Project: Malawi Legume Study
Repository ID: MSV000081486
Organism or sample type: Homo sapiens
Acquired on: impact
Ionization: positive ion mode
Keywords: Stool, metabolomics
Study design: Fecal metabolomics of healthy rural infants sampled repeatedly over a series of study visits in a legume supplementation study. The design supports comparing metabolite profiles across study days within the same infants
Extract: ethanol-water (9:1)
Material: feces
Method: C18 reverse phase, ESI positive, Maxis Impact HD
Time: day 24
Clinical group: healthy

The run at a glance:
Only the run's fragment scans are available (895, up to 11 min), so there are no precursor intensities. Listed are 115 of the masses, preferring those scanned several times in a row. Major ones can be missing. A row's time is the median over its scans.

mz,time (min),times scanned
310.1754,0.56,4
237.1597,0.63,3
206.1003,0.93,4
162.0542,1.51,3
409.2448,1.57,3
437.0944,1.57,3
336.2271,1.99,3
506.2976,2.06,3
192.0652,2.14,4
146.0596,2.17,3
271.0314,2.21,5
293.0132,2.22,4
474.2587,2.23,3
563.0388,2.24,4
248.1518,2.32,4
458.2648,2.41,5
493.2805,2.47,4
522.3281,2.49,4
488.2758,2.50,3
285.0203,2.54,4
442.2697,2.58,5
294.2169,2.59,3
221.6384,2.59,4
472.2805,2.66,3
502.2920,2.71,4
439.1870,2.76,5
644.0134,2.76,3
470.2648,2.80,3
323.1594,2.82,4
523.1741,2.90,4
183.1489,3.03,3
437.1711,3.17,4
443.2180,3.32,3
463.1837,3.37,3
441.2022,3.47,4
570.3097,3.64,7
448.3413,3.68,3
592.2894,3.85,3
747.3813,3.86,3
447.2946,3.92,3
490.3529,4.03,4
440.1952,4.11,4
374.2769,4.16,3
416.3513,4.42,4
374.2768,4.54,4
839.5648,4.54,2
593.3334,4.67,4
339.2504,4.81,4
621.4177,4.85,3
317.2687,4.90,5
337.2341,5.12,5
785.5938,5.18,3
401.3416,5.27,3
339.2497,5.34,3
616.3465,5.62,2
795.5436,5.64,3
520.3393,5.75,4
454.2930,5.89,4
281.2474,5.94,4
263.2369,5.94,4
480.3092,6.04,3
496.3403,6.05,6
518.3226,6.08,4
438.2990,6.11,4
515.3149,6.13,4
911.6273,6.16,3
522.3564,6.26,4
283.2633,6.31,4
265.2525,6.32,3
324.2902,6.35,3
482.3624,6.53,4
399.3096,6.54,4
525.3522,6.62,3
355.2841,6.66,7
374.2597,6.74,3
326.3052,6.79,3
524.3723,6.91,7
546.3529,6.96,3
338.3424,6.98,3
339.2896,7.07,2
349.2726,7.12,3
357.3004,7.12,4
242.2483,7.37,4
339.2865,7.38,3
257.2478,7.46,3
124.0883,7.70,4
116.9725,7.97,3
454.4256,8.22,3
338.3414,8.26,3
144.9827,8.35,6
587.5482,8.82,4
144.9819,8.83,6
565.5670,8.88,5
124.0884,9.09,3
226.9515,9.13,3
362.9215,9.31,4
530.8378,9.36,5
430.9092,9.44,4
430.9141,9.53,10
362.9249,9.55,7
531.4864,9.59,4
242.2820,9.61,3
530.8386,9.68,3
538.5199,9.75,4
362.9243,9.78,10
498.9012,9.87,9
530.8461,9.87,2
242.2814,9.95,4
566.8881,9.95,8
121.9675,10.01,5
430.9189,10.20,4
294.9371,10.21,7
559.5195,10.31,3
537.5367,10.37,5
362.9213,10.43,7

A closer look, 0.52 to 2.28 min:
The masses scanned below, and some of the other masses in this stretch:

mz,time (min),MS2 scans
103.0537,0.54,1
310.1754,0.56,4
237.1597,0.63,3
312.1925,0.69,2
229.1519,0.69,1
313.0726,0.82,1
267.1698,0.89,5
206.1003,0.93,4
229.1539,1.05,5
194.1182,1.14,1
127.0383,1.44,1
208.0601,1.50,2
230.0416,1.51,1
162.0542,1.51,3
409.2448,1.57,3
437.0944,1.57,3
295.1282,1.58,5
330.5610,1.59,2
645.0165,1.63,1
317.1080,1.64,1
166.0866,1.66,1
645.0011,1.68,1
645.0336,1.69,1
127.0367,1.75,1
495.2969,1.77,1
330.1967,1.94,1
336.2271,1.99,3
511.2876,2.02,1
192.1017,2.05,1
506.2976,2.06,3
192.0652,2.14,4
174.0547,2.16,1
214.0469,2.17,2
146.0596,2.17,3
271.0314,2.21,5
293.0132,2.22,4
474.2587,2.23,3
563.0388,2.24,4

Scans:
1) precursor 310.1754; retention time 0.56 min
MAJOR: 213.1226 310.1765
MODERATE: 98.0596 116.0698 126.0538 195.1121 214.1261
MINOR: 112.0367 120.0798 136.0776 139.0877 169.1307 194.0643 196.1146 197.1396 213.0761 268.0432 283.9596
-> Likely formula C15H23N3O4 ([M+H]+, ion C15H24N3O4+). A better scan would help confirm this. (p = 0.73).
Candidates for C15H23N3O4 [M+H]+, with the chance of each:
- 16% Pro-Pro-Pro, O=C(O)C1CCCN1C(=O)C1CCCN1C(=O)C1CCCN1
- 84% other
Peaks:
- 310.1765: precursor
- 213.1226: C10H17N2O3+ (loss of C5H7NO)
- 195.1121: C10H15N2O2+
- 116.0698: C5H10NO2+
- 98.0596: C5H8NO+

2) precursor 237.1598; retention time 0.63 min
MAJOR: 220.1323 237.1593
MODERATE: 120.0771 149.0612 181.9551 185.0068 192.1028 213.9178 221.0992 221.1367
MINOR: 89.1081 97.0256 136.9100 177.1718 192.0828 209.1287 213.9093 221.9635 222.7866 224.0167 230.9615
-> Best ion formula, uncertain: C13H21N2O2+.

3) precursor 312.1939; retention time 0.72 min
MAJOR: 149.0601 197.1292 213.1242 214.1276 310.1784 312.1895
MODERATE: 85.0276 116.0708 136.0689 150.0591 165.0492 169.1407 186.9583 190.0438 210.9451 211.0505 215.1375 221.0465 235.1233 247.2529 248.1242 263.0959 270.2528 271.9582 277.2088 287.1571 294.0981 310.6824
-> Small ions: 116.0708 C5H10NO2+. Formula: undetermined. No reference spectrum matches.

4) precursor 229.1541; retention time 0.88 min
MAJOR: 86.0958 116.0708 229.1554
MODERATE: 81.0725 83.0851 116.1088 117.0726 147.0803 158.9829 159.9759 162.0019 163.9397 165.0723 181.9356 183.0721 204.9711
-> Likely formula C11H20N2O3 ([M+H]+, ion C11H21N2O3+). A better scan would help confirm this. (p = 0.92).
Peaks:
- 229.1554: precursor
- 147.0803: C10H11O+
- 116.0708: C5H10NO2+
- 86.0958: C5H12N+
- 83.0851: C6H11+

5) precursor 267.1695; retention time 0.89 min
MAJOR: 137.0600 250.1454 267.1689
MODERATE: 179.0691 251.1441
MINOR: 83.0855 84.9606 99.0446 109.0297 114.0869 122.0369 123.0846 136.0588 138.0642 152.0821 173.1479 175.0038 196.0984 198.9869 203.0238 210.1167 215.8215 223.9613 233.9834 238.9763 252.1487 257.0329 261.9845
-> Ion formula C14H23N2O3+; adduct and structure open. A better scan would help confirm this.

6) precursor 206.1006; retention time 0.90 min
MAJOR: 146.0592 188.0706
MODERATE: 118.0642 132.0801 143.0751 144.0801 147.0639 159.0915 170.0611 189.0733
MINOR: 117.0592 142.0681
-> Small ions: 144.0801 C10H10N+, 132.0801 C9H10N+. Formula: undetermined. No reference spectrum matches.

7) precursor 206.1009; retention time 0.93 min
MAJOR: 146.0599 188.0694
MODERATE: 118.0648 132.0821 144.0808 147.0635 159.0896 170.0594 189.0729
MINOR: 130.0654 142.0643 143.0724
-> Small ions: 144.0808 C10H10N+, 118.0648 C8H8N+. Formula: undetermined. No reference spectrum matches.

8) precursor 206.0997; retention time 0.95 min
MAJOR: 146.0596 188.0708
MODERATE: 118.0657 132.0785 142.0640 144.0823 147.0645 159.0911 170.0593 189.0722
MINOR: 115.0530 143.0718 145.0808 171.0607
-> Small ions: 118.0657 C8H8N+. Formula: undetermined. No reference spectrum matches.

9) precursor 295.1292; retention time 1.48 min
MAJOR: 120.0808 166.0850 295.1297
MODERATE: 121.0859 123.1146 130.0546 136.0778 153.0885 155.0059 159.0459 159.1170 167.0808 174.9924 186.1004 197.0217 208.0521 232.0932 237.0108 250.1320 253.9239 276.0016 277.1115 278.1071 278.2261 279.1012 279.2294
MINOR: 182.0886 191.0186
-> Ion formula C14H19N2O5+; adduct and structure open.

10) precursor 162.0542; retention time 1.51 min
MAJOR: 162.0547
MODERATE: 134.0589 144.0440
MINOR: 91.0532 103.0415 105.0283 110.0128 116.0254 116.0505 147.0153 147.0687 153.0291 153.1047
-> Ion formula C9H8NO2+; adduct and structure open. A better scan would help confirm this.

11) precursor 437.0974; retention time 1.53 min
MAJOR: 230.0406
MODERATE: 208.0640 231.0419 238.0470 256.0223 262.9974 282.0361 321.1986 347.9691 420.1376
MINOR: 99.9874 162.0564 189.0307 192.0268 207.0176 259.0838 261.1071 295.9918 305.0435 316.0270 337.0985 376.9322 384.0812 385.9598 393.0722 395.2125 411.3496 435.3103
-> Best ion formula, uncertain: C20H18N2NaO8+. A better scan would help confirm this. (p = 0.79).
Peaks:
- 282.0361: C13H9NNaO5+
- 256.0223: C11H7NNaO5+
- 238.0470: C12H9NNaO3+
- 192.0268: C7H7NNaO4+

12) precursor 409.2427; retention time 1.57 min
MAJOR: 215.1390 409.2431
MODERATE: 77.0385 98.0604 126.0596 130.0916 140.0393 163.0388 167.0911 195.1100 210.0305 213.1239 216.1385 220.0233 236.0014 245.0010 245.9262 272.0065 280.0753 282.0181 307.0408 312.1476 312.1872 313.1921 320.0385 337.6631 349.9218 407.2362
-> Best ion formula, uncertain: C20H33N4O5+. A better scan would help confirm this.

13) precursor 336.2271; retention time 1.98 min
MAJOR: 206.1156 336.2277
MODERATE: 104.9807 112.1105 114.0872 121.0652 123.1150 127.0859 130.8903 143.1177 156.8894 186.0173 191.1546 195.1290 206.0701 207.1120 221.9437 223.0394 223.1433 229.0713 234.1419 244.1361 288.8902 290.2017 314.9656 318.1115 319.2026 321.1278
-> Best ion formula, uncertain: C18H30N3O3+. A better scan would help confirm this.

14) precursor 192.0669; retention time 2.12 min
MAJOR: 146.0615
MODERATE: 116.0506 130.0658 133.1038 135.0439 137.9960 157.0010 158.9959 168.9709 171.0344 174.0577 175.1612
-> Mass differences fit CH2O2 to 146.0615. Small ions: 130.0658 C9H8N+. Formula: undetermined. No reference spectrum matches.

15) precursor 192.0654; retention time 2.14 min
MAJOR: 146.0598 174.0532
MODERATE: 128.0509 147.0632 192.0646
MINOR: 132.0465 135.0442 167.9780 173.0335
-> Tentatively (2-oxo-2,3-dihydro-1H-indol-3-yl)acetic acid, O=C(O)CC1C(O)=Nc2ccccc21 (C10H9NO3, [M+H]+). A better scan would help confirm this. (p = 0.57).
Candidates for C10H9NO3 [M+H]+, with the chance of each:
- 57% (2-oxo-2,3-dihydro-1H-indol-3-yl)acetic acid, O=C(O)CC1C(O)=Nc2ccccc21
- 4% 5-hydroxyindole-3-acetic acid, O=C(O)Cc1c[nH]c2ccc(O)cc12
- 39% other
Peaks:
- 192.0646: precursor
- 146.0598: C9H8NO+ (loss of CH2O2)

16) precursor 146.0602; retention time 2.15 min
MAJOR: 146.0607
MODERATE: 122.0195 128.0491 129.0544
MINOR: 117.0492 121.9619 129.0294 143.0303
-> Ion formula C9H8NO+; adduct and structure open. A better scan would help confirm this. (p = 0.97).
Peaks:
- 146.0607: precursor
- 128.0491: C9H6N+ (loss of H2O)

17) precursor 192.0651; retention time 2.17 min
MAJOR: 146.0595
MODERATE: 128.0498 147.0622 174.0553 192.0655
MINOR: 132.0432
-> [M+H]+ of C10H9NO3, probably (2-oxo-2,3-dihydro-1H-indol-3-yl)acetic acid, O=C(O)CC1C(O)=Nc2ccccc21. (p = 0.78). Class: Indoles and derivatives.
Candidates for C10H9NO3 [M+H]+, with the chance of each:
- 78% (2-oxo-2,3-dihydro-1H-indol-3-yl)acetic acid, O=C(O)CC1C(O)=Nc2ccccc21
- 3% 4-hydroxy-1,2-dihydroquinoline-2-carboxylic acid, O=C(O)C1C=C(O)c2ccccc2N1
- 19% other
Peaks:
- 192.0655: precursor
- 174.0553: C10H8NO2+ (loss of H2O)
- 146.0595: C9H8NO+ (loss of CH2O2)
- 128.0498: C9H6N+ (loss of CH2O2 + H2O)

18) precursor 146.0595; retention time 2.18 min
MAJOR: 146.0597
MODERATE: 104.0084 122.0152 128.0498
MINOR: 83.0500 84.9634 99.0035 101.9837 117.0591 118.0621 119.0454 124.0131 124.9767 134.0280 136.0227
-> Ion formula C9H8NO+; adduct and structure open. A better scan would help confirm this.

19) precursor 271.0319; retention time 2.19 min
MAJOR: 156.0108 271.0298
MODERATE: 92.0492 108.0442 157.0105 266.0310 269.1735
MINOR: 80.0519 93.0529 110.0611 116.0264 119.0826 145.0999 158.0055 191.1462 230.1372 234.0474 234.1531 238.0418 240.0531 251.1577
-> [M+H]+ of C9H10N4O2S2, probably sulfamethizole, Cc1nnc(NS(=O)(=O)c2ccc(N)cc2)s1. (p = 0.90).
Candidates for C9H10N4O2S2 [M+H]+, with the chance of each:
- 90% sulfamethizole, Cc1nnc(NS(=O)(=O)c2ccc(N)cc2)s1
- 10% other
Peaks:
- 271.0298: precursor
- 156.0108: C6H6NO2S+
- 108.0442: C6H6NO+
- 92.0492: C6H6N+

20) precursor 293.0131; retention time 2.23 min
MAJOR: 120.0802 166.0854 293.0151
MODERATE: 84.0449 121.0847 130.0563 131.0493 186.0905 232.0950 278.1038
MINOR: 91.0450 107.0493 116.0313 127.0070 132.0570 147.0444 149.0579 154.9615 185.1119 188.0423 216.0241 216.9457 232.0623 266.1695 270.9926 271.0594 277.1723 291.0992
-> Elutes with scan 19, and together they fit one molecule, C9H10N4O2S2, as [M+H]+ there and [M+Na]+ here. [M+Na]+ of C9H10N4O2S2; probably sulfamethizole, Cc1nnc(NS(=O)(=O)c2ccc(N)cc2)s1 or a near isomer. A better scan would help confirm this. (p = 0.75).
Candidates for C9H10N4O2S2 [M+Na]+, with the chance of each:
- 24% sulfamethizole, Cc1nnc(NS(=O)(=O)c2ccc(N)cc2)s1
- 76% other
Peaks:
- 293.0151: precursor
- 166.0854: C7H10N4O+•
- 120.0802: C8H10N+
- 84.0449: C4H6NO+

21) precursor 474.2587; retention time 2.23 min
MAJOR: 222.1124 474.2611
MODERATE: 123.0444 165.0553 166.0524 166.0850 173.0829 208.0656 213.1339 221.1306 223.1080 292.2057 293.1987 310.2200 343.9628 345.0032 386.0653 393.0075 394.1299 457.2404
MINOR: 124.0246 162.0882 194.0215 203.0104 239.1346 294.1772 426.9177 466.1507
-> Likely formula C25H35N3O6 ([M+H]+, ion C25H36N3O6+). A better scan would help confirm this. (p = 0.75).
Peaks:
- 474.2611: precursor
- 293.1987: C17H27NO3+•
- 292.2057: C21H26N+
- 223.1080: C11H15N2O3+
- 222.1124: C12H16NO3+
- 194.0215: C9H6O5+•
- 173.0829: C11H11NO+•
- 166.0524: C11H6N2+•
- 165.0553: C9H9O3+
- 162.0882: C5H12N3O3+
- 124.0246: C2H6NO5+
- 123.0444: C7H7O2+

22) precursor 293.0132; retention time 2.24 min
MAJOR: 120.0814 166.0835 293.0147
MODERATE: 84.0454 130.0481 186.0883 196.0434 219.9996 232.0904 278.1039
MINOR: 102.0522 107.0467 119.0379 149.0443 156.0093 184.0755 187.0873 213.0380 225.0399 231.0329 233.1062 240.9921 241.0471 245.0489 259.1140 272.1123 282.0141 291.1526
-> Elutes with scan 19, and together they fit one molecule, C9H10N4O2S2, as [M+H]+ there and [M+Na]+ here. [M+Na]+ of C9H10N4O2S2; probably sulfamethizole, Cc1nnc(NS(=O)(=O)c2ccc(N)cc2)s1 or a near isomer. A better scan would help confirm this. (p = 0.76).
Candidates for C9H10N4O2S2 [M+Na]+, with the chance of each:
- 24% sulfamethizole, Cc1nnc(NS(=O)(=O)c2ccc(N)cc2)s1
- 76% other
Peaks:
- 293.0147: precursor
- 219.9996: C9H6N3S2+
- 120.0814: C8H10N+

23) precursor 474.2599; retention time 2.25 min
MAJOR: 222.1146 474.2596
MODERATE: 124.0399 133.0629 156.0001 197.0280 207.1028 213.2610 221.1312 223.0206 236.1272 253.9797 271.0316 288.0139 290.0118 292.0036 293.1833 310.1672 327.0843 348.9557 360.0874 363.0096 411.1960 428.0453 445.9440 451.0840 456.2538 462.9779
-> Best ion formula, uncertain: C25H36N3O6+.

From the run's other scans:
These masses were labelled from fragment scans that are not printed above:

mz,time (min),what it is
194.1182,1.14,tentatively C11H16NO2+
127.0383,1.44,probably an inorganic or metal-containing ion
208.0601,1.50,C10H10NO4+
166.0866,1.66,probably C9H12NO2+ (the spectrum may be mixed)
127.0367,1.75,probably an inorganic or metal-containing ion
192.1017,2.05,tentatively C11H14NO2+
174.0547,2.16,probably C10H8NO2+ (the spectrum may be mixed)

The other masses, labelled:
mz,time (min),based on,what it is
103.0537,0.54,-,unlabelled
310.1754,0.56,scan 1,probably C15H23N3O4 [M+H]+
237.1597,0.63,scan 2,tentatively C13H21N2O2+
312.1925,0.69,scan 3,unlabelled
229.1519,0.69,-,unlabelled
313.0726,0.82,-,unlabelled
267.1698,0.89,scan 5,probably C14H23N2O3+
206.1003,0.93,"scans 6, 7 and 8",unlabelled
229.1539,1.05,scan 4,probably C11H20N2O3 [M+H]+
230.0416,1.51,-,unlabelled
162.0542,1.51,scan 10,probably C9H8NO2+
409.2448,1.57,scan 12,tentatively C20H33N4O5+
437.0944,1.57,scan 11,tentatively C20H18N2NaO8+
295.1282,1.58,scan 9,probably C14H19N2O5+
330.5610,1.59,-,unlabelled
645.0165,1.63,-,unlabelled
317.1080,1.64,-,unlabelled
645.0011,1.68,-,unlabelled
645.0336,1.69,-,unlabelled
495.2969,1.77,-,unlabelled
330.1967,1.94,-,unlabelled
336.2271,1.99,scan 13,tentatively C18H30N3O3+
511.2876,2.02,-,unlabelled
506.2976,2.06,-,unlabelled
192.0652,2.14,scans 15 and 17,"likely (2-oxo-2,3-dihydro-1H-indol-3-yl)acetic acid, C10H9NO3 [M+H]+"
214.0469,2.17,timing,"probably [M+Na]+ of the molecule that gives 192.0652 (likely (2-oxo-2,3-dihydro-1H-indol-3-yl)acetic acid)"
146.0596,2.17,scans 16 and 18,probably C9H8NO+
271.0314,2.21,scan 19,"likely sulfamethizole, C9H10N4O2S2 [M+H]+, often an added standard"
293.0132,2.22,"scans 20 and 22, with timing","probably [M+Na]+ of the molecule that gives 271.0314 (likely sulfamethizole), often an added standard"
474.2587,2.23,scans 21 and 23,probably C25H35N3O6 [M+H]+
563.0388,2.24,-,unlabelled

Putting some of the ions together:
- At 2.14 min, 2 masses probably come from one molecule, likely (2-oxo-2,3-dihydro-1H-indol-3-yl)acetic acid (C10H9NO3): 192.0652 [M+H]+ and 214.0469 [M+Na]+.
- At 2.21 min, 2 masses probably come from one molecule, likely sulfamethizole (C9H10N4O2S2), often an added standard: 271.0314 [M+H]+ and 293.0132 [M+Na]+.